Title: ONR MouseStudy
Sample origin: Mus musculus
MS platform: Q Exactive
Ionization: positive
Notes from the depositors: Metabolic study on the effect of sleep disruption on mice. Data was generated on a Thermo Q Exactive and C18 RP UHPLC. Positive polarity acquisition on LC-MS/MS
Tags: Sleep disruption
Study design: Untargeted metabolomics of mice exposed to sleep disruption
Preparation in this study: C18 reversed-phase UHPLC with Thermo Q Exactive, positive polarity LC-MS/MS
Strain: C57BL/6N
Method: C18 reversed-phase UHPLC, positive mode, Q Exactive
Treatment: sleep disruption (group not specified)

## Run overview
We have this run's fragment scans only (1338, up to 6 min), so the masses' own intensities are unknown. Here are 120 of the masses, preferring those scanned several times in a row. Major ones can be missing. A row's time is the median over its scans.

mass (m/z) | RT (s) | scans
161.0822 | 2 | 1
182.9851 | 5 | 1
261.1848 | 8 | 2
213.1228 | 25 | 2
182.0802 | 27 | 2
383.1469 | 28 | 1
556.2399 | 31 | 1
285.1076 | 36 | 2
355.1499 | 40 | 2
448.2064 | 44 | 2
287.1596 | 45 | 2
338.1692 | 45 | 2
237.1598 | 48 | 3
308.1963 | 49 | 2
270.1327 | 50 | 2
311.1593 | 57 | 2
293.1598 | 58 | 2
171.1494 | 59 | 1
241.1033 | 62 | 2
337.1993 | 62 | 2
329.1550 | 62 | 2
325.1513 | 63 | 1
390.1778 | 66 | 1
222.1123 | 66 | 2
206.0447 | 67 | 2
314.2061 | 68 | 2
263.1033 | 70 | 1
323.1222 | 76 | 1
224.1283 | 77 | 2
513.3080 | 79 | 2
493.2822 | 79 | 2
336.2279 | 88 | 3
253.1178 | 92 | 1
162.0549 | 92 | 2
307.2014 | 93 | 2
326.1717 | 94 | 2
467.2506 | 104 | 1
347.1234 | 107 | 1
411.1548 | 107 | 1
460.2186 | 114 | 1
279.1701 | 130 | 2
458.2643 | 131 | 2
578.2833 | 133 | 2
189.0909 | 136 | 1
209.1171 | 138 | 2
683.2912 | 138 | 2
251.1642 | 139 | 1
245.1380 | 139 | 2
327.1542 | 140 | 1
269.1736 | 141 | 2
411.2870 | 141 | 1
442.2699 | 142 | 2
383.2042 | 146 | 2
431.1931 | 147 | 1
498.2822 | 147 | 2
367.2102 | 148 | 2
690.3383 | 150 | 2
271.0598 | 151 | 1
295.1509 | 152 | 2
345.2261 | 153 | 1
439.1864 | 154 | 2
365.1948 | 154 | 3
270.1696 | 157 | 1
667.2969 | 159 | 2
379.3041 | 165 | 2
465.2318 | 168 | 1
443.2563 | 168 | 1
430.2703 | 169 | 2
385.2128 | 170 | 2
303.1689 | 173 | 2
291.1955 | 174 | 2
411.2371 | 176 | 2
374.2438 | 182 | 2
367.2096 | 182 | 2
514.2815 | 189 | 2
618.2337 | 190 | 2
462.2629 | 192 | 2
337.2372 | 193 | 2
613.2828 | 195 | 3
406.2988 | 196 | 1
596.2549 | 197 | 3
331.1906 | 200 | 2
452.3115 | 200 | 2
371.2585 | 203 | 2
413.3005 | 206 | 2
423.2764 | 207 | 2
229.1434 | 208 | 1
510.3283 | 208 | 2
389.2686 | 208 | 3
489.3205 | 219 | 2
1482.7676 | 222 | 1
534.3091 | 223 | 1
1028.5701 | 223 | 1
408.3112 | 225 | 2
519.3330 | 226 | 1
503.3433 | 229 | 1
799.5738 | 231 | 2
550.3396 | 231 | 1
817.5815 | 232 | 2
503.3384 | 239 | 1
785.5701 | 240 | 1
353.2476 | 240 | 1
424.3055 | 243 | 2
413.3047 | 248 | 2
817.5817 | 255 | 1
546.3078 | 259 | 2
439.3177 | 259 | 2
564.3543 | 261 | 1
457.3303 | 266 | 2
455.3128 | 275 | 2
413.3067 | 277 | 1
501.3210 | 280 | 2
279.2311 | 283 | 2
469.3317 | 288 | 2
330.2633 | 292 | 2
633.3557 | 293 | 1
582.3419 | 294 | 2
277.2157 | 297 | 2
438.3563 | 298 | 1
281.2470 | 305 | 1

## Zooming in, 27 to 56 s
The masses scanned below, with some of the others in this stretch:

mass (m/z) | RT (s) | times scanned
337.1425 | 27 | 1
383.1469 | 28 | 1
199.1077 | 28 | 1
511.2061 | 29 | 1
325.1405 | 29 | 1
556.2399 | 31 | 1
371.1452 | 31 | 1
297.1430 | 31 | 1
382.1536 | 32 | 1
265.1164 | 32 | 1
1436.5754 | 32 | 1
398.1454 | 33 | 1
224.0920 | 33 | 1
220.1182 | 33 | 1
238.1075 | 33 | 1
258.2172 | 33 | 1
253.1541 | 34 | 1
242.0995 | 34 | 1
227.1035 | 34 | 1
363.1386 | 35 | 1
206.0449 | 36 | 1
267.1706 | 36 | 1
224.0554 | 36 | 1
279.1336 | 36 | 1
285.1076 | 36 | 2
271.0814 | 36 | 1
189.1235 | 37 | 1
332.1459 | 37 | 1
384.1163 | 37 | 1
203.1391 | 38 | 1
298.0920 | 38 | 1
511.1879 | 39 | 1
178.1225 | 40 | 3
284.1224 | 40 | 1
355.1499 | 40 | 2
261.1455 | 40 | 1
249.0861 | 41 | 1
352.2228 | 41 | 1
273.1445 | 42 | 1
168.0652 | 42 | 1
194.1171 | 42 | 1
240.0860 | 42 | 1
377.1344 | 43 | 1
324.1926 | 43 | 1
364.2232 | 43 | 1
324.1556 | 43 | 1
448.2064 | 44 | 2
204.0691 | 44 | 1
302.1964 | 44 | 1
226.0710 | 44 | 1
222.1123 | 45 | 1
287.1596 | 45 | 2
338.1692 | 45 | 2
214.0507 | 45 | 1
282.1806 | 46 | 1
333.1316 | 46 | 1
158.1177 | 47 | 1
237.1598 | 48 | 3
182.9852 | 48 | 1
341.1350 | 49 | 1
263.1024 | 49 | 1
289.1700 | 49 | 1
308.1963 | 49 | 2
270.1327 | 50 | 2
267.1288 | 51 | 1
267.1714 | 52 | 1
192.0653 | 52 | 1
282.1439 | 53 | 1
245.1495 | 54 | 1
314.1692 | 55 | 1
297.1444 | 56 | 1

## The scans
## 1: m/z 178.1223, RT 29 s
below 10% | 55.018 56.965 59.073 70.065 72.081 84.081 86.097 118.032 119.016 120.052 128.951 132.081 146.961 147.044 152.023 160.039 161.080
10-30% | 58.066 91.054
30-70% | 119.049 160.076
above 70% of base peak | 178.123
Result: Ion formula C11H16NO+; adduct and structure open. (p = 0.99).
Ranked candidates for C11H16NO [M]+:
(2-formylphenyl)methyl-trimethylazanium, C[N+](C)(C)Cc1ccccc1C=O (40%)
trimethyl(phenacyl)azanium, C[N+](C)(C)CC(=O)c1ccccc1 (23%)
not listed (37%)
Fragment ions:
58.066 C3H8N+
72.081 C4H10N+
84.081 C5H10N+
91.054 C7H7+
119.049 C8H7O+
132.081 C9H10N+
178.123 precursor

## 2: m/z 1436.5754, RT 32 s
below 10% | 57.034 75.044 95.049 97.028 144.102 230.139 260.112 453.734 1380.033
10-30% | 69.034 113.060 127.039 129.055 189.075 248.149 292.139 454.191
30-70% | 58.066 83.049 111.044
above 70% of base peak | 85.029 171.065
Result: Small ions: 95.049 C6H7O+, 85.029 C4H5O2+, 69.034 C4H5O+, 58.066 C3H8N+, 57.034 C3H5O+. No confident formula. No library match.

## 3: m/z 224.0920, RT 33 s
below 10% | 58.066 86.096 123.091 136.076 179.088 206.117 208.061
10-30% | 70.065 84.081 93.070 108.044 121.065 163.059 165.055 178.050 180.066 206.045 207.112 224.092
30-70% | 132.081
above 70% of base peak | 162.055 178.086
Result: Ion C11H14NO4+, likely [M+H]+ of C11H13NO4; structure open. (p = 0.96). Class: Carboxylic acids and derivatives.
Fragment ions:
58.066 C3H8N+
70.065 C4H8N+
84.081 C5H10N+
93.070 C7H9+
108.044 C6H6NO+
121.065 C8H9O+
132.081 C9H10N+
136.076 C8H10NO+
162.055 C9H8NO2+
165.055 C9H9O3+
178.050 C9H8NO3+
178.086 C10H12NO2+
180.066 C9H10NO3+
208.061 C10H10NO4+
224.092 precursor

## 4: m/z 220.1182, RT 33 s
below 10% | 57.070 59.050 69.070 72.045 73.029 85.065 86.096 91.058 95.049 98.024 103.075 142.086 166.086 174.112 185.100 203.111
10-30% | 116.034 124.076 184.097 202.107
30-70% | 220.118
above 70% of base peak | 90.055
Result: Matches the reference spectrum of pantothenic acid. Formula C9H17NO5, ion [M+H]+, structure CC(C)(CO)C(O)C(=O)NCCC(=O)O. Isomers are not excluded. (Organic oxygen compounds / Organooxygen compounds).
Fragment ions:
57.070 C4H9+
59.050 C3H7O+
69.070 C5H9+
72.045 C3H6NO+
73.029 C3H5O2+
85.065 C5H9O+
86.096 C5H12N+
90.055 C3H8NO2+
95.049 C6H7O+
98.024 C4H4NO2+
103.075 C5H11O2+
116.034 C4H6NO3+
124.076 C7H10NO+
142.086 C7H12NO2+
166.086 C9H12NO2+
174.112 C8H16NO3+
184.097 C9H14NO3+
202.107 C9H16NO4+
220.118 precursor

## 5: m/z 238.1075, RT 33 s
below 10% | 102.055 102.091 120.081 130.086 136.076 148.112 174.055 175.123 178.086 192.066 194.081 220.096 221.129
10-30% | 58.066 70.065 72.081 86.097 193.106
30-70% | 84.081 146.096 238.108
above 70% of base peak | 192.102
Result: Ion formula C12H16NO4+; adduct and structure open. (p = 1.00).
Fragment ions:
58.066 C3H8N+
70.065 C4H8N+
72.081 C4H10N+
84.081 C5H10N+
86.097 C5H12N+
102.055 C4H8NO2+
102.091 C5H12NO+
120.081 C8H10N+
130.086 C6H12NO2+
136.076 C8H10NO+
146.096 C10H12N+
148.112 C10H14N+
174.055 C10H8NO2+
178.086 C10H12NO2+
192.066 C10H10NO3+
192.102 C11H14NO2+
194.081 C10H12NO3+
220.096 C12H14NO3+
238.108 precursor

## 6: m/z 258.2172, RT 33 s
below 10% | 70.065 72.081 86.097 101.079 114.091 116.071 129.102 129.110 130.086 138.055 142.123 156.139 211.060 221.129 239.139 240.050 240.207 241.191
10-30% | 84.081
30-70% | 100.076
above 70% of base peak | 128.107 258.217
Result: Ion C13H28N3O2+, likely [M+H]+ of C13H27N3O2; structure open. (p = 0.84).
Ranked candidates for C13H27N3O2 [M+H]+:
CCCC(=O)NCCCCNCCCNC(C)=O (in silico) (12%)
CCCC(=O)NCCCNCCCCNC(C)=O (in silico) (7%)
not listed (81%)
Fragment ions:
70.065 C4H8N+
72.081 C4H10N+
84.081 C5H10N+
86.097 C5H12N+
100.076 C5H10NO+
114.091 C6H12NO+
128.107 C7H14NO+
142.123 C8H16NO+
241.191 C13H25N2O2+
258.217 precursor

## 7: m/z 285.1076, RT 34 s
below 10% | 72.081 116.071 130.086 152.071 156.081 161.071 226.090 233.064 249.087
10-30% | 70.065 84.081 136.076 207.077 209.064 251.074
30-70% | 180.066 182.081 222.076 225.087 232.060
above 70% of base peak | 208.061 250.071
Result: Ion formula C12H17N2O6+; adduct and structure open. (p = 0.99).
Fragment ions:
70.065 C4H8N+
72.081 C4H10N+
84.081 C5H10N+
116.071 C5H10NO2+
130.086 C6H12NO2+
136.076 C8H10NO+
152.071 C8H10NO2+
156.081 C11H10N+
161.071 C9H9N2O+
180.066 C9H10NO3+
182.081 C9H12NO3+
207.077 C10H11N2O3+
208.061 C10H10NO4+
222.076 C11H12NO4+
225.087 C10H13N2O4+
232.060 C12H10NO4+
249.087 C12H13N2O4+
250.071 C12H12NO5+

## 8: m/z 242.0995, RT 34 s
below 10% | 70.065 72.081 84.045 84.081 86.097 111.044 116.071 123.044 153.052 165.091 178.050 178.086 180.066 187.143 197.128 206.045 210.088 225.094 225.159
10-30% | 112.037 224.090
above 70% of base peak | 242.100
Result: Elutes with scan 4, and the two masses fit one molecule, C9H17NO5, as [M+H]+ there and [M+Na]+ here. The ion is then C9H17NNaO5+.
Ranked candidates for C9H17NO5 [M+Na]+:
pantothenic acid, CC(C)(CO)C(O)C(=O)NCCC(=O)O (27%)
not listed (73%)
Fragment ions:
70.065 C4H8N+
72.081 C4H10N+
84.045 C4H6NO+
84.081 C5H10N+
86.097 C5H12N+
111.044 C6H7O2+
112.037 C3H7NNaO2+
116.071 C5H10NO2+
123.044 C7H7O2+
153.052 C6H10NaO3+
224.090 C9H15NNaO4+
242.100 precursor

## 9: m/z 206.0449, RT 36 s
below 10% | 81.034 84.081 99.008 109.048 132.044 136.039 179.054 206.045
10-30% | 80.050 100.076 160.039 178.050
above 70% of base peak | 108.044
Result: Ion formula C10H8NO4+; adduct and structure open. (p = 0.99).
Fragment ions:
108.044 C6H6NO+
160.039 C9H6NO2+
178.050 C9H8NO3+
206.045 precursor

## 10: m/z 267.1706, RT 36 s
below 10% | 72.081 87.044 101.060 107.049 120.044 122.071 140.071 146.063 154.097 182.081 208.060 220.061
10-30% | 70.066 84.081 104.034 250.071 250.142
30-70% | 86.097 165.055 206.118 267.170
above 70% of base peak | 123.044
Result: Ion C14H23N2O3+, likely [M+H]+ of C14H22N2O3; structure open. (p = 0.72).
Ranked candidates for C14H22N2O3 [M+H]+:
N-(5-aminopentyl)-3-(3,4-dihydroxyphenyl)propanamide, NCCCCCNC(=O)CCc1ccc(O)c(O)c1 (26%)
NCCCCCNC(Cc1ccc(O)cc1)C(=O)O (in silico) (5%)
not listed (69%)
Fragment ions:
70.066 C4H8N+
72.081 C4H10N+
84.081 C5H10N+
86.097 C5H12N+
87.044 C4H7O2+
101.060 C5H9O2+
104.034 C3H6NO3+
107.049 C7H7O+
120.044 C7H6NO+
123.044 C7H7O2+
140.071 C7H10NO2+
165.055 C9H9O3+
182.081 C9H12NO3+
206.118 C12H16NO2+
267.170 precursor

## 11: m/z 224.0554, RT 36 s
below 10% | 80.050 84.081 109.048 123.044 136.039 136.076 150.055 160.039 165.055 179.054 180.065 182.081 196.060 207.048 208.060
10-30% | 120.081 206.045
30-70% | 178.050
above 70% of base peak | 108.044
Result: Ion C10H10NO5+, likely [M+H]+ of C10H9NO5; structure open. (p = 0.74).
Ranked candidates for C10H9NO5 [M+H]+:
O=Cc1ccc2n1C(CC(=O)O)C(=O)OC2 (in silico) (9%)
O=C1C=CC(=NC(CC(=O)O)C(=O)O)C=C1 (in silico) (4%)
not listed (87%)
Fragment ions:
80.050 C5H6N+
108.044 C6H6NO+
160.039 C9H6NO2+
178.050 C9H8NO3+
180.065 C9H10NO3+
206.045 C10H8NO4+

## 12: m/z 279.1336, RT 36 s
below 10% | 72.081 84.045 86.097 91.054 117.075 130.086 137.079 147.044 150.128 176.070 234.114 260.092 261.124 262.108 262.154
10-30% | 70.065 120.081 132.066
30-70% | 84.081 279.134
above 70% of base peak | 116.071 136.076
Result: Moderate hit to tyrosyl-proline, NC(Cc1ccc(O)cc1)C(=O)N1CCCC1C(=O)O; C14H18N2O4 as [M+H]+. The formula is firmer than the structure.
Fragment ions:
70.065 C4H8N+
72.081 C4H10N+
84.081 C5H10N+
86.097 C5H12N+
91.054 C7H7+
116.071 C5H10NO2+
120.081 C8H10N+
132.066 C5H10NO3+
136.076 C8H10NO+
147.044 C9H7O2+
176.070 C10H10NO2+
262.108 C14H16NO4+
279.134 precursor

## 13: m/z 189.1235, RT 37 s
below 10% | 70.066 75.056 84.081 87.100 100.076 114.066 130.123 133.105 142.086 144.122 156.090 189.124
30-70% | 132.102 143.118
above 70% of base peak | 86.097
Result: Ion formula C8H17N2O3+; adduct and structure open. (p = 1.00). Class: Carboxylic acids and derivatives.
Fragment ions:
84.081 C5H10N+
86.097 C5H12N+
132.102 C6H14NO2+
143.118 C7H15N2O+
189.124 precursor

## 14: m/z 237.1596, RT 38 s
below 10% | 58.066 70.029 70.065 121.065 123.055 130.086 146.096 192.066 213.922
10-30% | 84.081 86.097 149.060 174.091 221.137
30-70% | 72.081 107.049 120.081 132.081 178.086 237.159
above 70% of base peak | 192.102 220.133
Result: Ion formula C13H21N2O2+; adduct and structure open. (p = 0.99).
Fragment ions:
58.066 C3H8N+
70.029 C3H4NO+
70.065 C4H8N+
72.081 C4H10N+
84.081 C5H10N+
86.097 C5H12N+
107.049 C7H7O+
120.081 C8H10N+
121.065 C8H9O+
123.055 C6H7N2O+
130.086 C6H12NO2+
132.081 C9H10N+
146.096 C10H12N+
149.060 C9H9O2+
174.091 C11H12NO+
178.086 C10H12NO2+
192.102 C11H14NO2+
220.133 C13H18NO2+
237.159 precursor

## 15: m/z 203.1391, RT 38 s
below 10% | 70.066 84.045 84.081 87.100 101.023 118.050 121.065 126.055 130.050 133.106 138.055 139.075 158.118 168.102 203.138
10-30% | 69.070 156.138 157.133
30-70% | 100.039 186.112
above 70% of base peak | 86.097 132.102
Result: Ion formula C9H19N2O3+; adduct and structure open. (p = 0.99).
Fragment ions:
69.070 C5H9+
84.045 C4H6NO+
84.081 C5H10N+
86.097 C5H12N+
100.039 C4H6NO2+
101.023 C4H5O3+
118.050 C4H8NO3+
126.055 C6H8NO2+
130.050 C5H8NO3+
132.102 C6H14NO2+
139.075 C8H11O2+
157.133 C8H17N2O+
168.102 C9H14NO2+
186.112 C9H16NO3+
203.138 precursor

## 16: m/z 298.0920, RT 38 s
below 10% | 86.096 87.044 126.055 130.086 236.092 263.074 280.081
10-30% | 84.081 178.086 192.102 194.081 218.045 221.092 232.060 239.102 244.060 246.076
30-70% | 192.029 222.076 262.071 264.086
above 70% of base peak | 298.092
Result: Ion formula probably C13H16NO7+. (p = 0.54).
Fragment ions:
84.081 C5H10N+
86.096 C5H12N+
87.044 C4H7O2+
126.055 C6H8NO2+
130.086 C6H12NO2+
178.086 C10H12NO2+
192.029 C9H6NO4+
192.102 C11H14NO2+
194.081 C10H12NO3+
218.045 C11H8NO4+
222.076 C11H12NO4+
232.060 C12H10NO4+
236.092 C12H14NO4+
244.060 C13H10NO4+
262.071 C13H12NO5+
280.081 C13H14NO6+
298.092 precursor

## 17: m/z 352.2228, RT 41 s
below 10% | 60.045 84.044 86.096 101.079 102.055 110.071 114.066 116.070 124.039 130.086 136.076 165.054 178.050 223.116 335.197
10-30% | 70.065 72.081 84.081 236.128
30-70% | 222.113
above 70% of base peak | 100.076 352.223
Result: Ion C18H30N3O4+, likely [M+H]+ of C18H29N3O4; structure open. (p = 0.88). Class: Phenols. This scan alone may not settle the call.
Ranked candidates for C18H29N3O4 [M+H]+:
CC(=O)NCCCCNCCCNC(=O)CCc1ccc(O)c(O)c1 (in silico) (12%)
CC(=O)NCCCNCCCCNC(=O)CCc1ccc(O)c(O)c1 (in silico) (5%)
not listed (83%)
Fragment ions:
60.045 C2H6NO+
70.065 C4H8N+
72.081 C4H10N+
84.044 C4H6NO+
84.081 C5H10N+
86.096 C5H12N+
100.076 C5H10NO+
102.055 C4H8NO2+
110.071 C5H8N3+
114.066 C4H8N3O+
116.070 C5H10NO2+
124.039 C6H6NO2+
130.086 C6H12NO2+
136.076 C8H10NO+
165.054 C9H9O3+
178.050 C9H8NO3+
222.113 C12H16NO3+
236.128 C13H18NO3+
335.197 C18H27N2O4+
352.223 precursor

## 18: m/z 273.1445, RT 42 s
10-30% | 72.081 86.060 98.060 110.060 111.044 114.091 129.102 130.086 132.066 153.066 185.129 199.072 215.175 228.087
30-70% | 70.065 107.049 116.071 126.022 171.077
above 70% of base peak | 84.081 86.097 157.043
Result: Ion C12H21N2O5+, likely [M+H]+ of C12H20N2O5; structure open. (p = 0.90). Class: Carboxylic acids and derivatives.
Fragment ions:
70.065 C4H8N+
72.081 C4H10N+
84.081 C5H10N+
86.060 C4H8NO+
86.097 C5H12N+
98.060 C5H8NO+
107.049 C7H7O+
110.060 C6H8NO+
111.044 C6H7O2+
114.091 C6H12NO+
116.071 C5H10NO2+
129.102 C6H13N2O+
130.086 C6H12NO2+
132.066 C5H10NO3+
153.066 C7H9N2O2+
171.077 C7H11N2O3+
185.129 C9H17N2O2+
199.072 C8H11N2O4+
228.087 C10H14NO5+

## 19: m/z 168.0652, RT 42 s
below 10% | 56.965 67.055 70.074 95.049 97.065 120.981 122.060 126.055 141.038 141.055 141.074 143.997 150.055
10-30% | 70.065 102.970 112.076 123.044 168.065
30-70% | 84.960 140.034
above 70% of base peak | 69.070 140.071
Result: Ion formula C8H10NO3+; adduct and structure open. (p = 0.99).
Fragment ions:
69.070 C5H9+
70.065 C4H8N+
95.049 C6H7O+
97.065 C6H9O+
112.076 C6H10NO+
123.044 C7H7O2+
140.034 C6H6NO3+
140.071 C7H10NO2+
141.055 C7H9O3+
168.065 precursor

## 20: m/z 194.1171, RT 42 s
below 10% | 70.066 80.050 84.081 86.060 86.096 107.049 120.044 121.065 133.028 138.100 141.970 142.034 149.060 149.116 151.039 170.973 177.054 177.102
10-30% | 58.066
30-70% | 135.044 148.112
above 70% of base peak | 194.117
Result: Ion C11H16NO2+, likely [M+H]+ of C11H15NO2; structure open. (p = 0.98).
Ranked candidates for C11H15NO2 [M+H]+:
2-phenyl-2-(propylamino)acetic acid, CCCNC(C(=O)O)c1ccccc1 (23%)
not listed (77%)
Fragment ions:
58.066 C3H8N+
70.066 C4H8N+
80.050 C5H6N+
84.081 C5H10N+
86.060 C4H8NO+
86.096 C5H12N+
107.049 C7H7O+
120.044 C7H6NO+
121.065 C8H9O+
135.044 C8H7O2+
148.112 C10H14N+
149.060 C9H9O2+
194.117 precursor

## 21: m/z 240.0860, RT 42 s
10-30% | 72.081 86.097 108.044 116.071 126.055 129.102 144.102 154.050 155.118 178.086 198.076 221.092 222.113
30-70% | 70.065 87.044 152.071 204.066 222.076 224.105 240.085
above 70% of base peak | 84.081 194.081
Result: Ion formula probably C11H14NO5+. (p = 0.54).
Fragment ions:
70.065 C4H8N+
72.081 C4H10N+
84.081 C5H10N+
87.044 C4H7O2+
108.044 C6H6NO+
116.071 C5H10NO2+
126.055 C6H8NO2+
152.071 C8H10NO2+
154.050 C7H8NO3+
178.086 C10H12NO2+
194.081 C10H12NO3+
198.076 C9H12NO4+
204.066 C11H10NO3+
222.076 C11H12NO4+
240.085 precursor

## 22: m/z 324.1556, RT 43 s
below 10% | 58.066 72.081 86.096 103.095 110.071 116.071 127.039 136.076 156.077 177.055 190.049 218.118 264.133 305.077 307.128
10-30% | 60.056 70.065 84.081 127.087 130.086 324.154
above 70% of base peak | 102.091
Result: Ion formula probably C15H22N3O5+. (p = 0.70).
Fragment ions:
58.066 C3H8N+
70.065 C4H8N+
72.081 C4H10N+
84.081 C5H10N+
86.096 C5H12N+
102.091 C5H12NO+
110.071 C5H8N3+
116.071 C5H10NO2+
127.087 C6H11N2O+
130.086 C6H12NO2+
156.077 C6H10N3O2+
264.133 C13H18N3O3+
324.154 precursor

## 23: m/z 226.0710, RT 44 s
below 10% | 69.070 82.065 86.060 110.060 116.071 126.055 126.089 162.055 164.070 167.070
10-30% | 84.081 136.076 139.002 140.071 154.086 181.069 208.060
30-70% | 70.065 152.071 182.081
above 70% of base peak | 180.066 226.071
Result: Ion C10H12NO5+, likely [M+H]+ of C10H11NO5; structure open. (p = 0.84).
Fragment ions:
69.070 C5H9+
70.065 C4H8N+
82.065 C5H8N+
86.060 C4H8NO+
110.060 C6H8NO+
126.055 C6H8NO2+
136.076 C8H10NO+
140.071 C7H10NO2+
152.071 C8H10NO2+
154.086 C8H12NO2+
162.055 C9H8NO2+
164.070 C9H10NO2+
167.070 C9H11O3+
180.066 C9H10NO3+
182.081 C9H12NO3+
208.060 C10H10NO4+
226.071 precursor

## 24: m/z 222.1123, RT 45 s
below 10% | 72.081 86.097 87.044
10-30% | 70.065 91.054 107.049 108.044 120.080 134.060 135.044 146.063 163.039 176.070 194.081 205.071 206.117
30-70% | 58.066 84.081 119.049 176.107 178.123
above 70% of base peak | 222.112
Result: Ion formula C12H16NO3+; adduct and structure open. (p = 0.99).
Fragment ions:
58.066 C3H8N+
70.065 C4H8N+
72.081 C4H10N+
84.081 C5H10N+
86.097 C5H12N+
87.044 C4H7O2+
91.054 C7H7+
107.049 C7H7O+
108.044 C6H6NO+
119.049 C8H7O+
120.080 C8H10N+
134.060 C8H8NO+
135.044 C8H7O2+
163.039 C9H7O3+
176.070 C10H10NO2+
176.107 C11H14NO+
178.123 C11H16NO+
194.081 C10H12NO3+
222.112 precursor

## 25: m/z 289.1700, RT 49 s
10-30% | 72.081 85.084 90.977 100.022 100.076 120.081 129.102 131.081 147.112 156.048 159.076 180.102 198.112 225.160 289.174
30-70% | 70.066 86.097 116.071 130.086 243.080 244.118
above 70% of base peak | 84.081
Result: Small ions: 147.112 C6H15N2O2+, 131.081 C5H11N2O2+, 116.071 C5H10NO2+, 86.097 C5H12N+, 84.081 C5H10N+, 72.081 C4H10N+, 70.066 C4H8N+. Often a marker: 86.097 (leucine or isoleucine immonium), 84.081 (lysine or pipecolate immonium), 70.066 (proline immonium); isomers are possible. No confident formula. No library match.

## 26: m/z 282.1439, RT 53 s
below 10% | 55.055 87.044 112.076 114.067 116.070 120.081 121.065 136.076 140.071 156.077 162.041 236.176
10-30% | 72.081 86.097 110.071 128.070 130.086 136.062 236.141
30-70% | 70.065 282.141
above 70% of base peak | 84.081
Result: Ion C13H20N3O4+; neutral C13H19N3O4, RDBE 6; structure open.
Fragment ions:
55.055 C4H7+
70.065 C4H8N+
72.081 C4H10N+
84.081 C5H10N+
86.097 C5H12N+
87.044 C4H7O2+
110.071 C5H8N3+
114.067 C4H8N3O+
116.070 C5H10NO2+
120.081 C8H10N+
121.065 C8H9O+
128.070 C6H10NO2+
130.086 C6H12NO2+
136.076 C8H10NO+
140.071 C7H10NO2+
156.077 C6H10N3O2+
236.141 C12H18N3O2+

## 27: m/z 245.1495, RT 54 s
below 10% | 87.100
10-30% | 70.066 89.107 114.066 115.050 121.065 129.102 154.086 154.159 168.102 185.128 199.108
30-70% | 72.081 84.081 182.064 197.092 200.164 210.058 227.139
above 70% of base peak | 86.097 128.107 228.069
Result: Ion C11H21N2O4+, likely [M+H]+ of C11H20N2O4; structure open. (p = 0.93). Class: Carboxylic acids and derivatives. This scan alone may not settle the call.
Ranked candidates for C11H20N2O4 [M+H]+:
2-acetamido-6-(propanoylamino)hexanoic acid, CCC(=O)NCCCCC(NC(C)=O)C(=O)O (in silico) (13%)
CCC(=O)NC(CCCCNC(C)=O)C(=O)O (in silico) (3%)
not listed (84%)
Fragment ions:
70.066 C4H8N+
72.081 C4H10N+
84.081 C5H10N+
86.097 C5H12N+
89.107 C4H13N2+
115.050 C4H7N2O2+
121.065 C8H9O+
128.107 C7H14NO+
129.102 C6H13N2O+
154.086 C8H12NO2+
154.159 C10H20N+
168.102 C9H14NO2+
185.128 C9H17N2O2+
197.092 C9H13N2O3+
199.108 C9H15N2O3+
227.139 C11H19N2O3+

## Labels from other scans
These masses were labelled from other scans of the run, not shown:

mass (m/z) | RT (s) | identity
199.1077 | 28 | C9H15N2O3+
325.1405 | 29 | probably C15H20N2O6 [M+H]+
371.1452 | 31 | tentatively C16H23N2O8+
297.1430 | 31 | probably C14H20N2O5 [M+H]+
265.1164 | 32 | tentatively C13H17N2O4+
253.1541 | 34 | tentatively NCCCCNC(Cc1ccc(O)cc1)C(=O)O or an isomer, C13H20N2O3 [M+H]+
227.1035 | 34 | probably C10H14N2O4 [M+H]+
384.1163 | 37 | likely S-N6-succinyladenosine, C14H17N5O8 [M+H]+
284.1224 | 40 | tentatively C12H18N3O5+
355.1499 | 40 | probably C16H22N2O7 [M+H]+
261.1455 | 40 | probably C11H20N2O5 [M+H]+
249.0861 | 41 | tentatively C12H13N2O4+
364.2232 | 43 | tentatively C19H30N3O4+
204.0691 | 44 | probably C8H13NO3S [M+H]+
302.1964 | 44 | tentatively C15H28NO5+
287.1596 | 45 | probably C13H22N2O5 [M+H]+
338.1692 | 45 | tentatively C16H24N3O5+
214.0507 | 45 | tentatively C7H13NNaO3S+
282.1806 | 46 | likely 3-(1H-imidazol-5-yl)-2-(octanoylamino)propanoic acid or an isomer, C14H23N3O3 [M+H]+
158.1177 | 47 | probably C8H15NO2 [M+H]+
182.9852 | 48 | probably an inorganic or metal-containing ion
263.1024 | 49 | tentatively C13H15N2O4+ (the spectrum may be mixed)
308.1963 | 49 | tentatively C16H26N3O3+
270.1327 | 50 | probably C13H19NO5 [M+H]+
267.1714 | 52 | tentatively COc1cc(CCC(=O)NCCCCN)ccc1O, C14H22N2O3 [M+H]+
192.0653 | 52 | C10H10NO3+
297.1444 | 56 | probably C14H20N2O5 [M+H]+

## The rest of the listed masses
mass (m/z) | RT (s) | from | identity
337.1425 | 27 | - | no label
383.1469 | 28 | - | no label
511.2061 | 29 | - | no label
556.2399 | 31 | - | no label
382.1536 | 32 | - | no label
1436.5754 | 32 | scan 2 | no label
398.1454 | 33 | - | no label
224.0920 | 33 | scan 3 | probably C11H13NO4 [M+H]+
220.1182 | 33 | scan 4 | putatively pantothenic acid, C9H17NO5 [M+H]+
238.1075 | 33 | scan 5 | C12H16NO4+
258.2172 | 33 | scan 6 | probably C13H27N3O2 [M+H]+
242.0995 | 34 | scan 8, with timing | probably [M+Na]+ of the molecule that gives 220.1182 (putatively pantothenic acid)
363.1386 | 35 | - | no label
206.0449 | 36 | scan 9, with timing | probably [M+H-H2O]+ of the molecule that gives 224.0554 (C10H9NO5)
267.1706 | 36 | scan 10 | probably C14H22N2O3 [M+H]+
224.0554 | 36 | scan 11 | probably C10H9NO5 [M+H]+
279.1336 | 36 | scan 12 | tentatively tyrosyl-proline or an isomer, C14H18N2O4 [M+H]+
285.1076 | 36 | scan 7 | C12H17N2O6+
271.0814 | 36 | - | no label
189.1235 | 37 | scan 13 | C8H17N2O3+
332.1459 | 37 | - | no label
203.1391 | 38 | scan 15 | C9H19N2O3+
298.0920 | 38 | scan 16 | tentatively C13H16NO7+
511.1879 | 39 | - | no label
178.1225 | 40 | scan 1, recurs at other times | C11H16NO+ (perhaps background, or a peak's tail)
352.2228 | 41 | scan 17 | probably C18H29N3O4 [M+H]+
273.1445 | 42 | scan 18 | probably C12H20N2O5 [M+H]+
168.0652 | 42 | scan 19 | C8H10NO3+
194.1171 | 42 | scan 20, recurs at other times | probably C11H15NO2 [M+H]+ (perhaps background, or a peak's tail)
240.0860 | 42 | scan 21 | tentatively C11H14NO5+
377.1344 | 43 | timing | probably [M+Na]+ of the molecule that gives 355.1499 (C16H22N2O7)
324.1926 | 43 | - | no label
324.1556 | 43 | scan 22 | tentatively C15H22N3O5+
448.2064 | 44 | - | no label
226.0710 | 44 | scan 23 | probably C10H11NO5 [M+H]+
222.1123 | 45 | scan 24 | C12H16NO3+
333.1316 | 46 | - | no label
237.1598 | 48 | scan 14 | C13H21N2O2+
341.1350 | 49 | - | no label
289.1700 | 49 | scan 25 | no label
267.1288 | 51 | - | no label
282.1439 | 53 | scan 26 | C13H20N3O4+
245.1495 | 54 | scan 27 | probably C11H20N2O4 [M+H]+
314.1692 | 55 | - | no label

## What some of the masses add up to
- At 33 s, 2 masses probably come from one molecule, putatively pantothenic acid (C9H17NO5): 220.1182 [M+H]+ and 242.0995 [M+Na]+.
- At 36 s, 2 masses probably come from one molecule, C10H9NO5: 224.0554 [M+H]+ and 206.0449 [M+H-H2O]+.
- At 40 s, 2 masses probably come from one molecule, C16H22N2O7: 355.1499 [M+H]+ and 377.1344 [M+Na]+.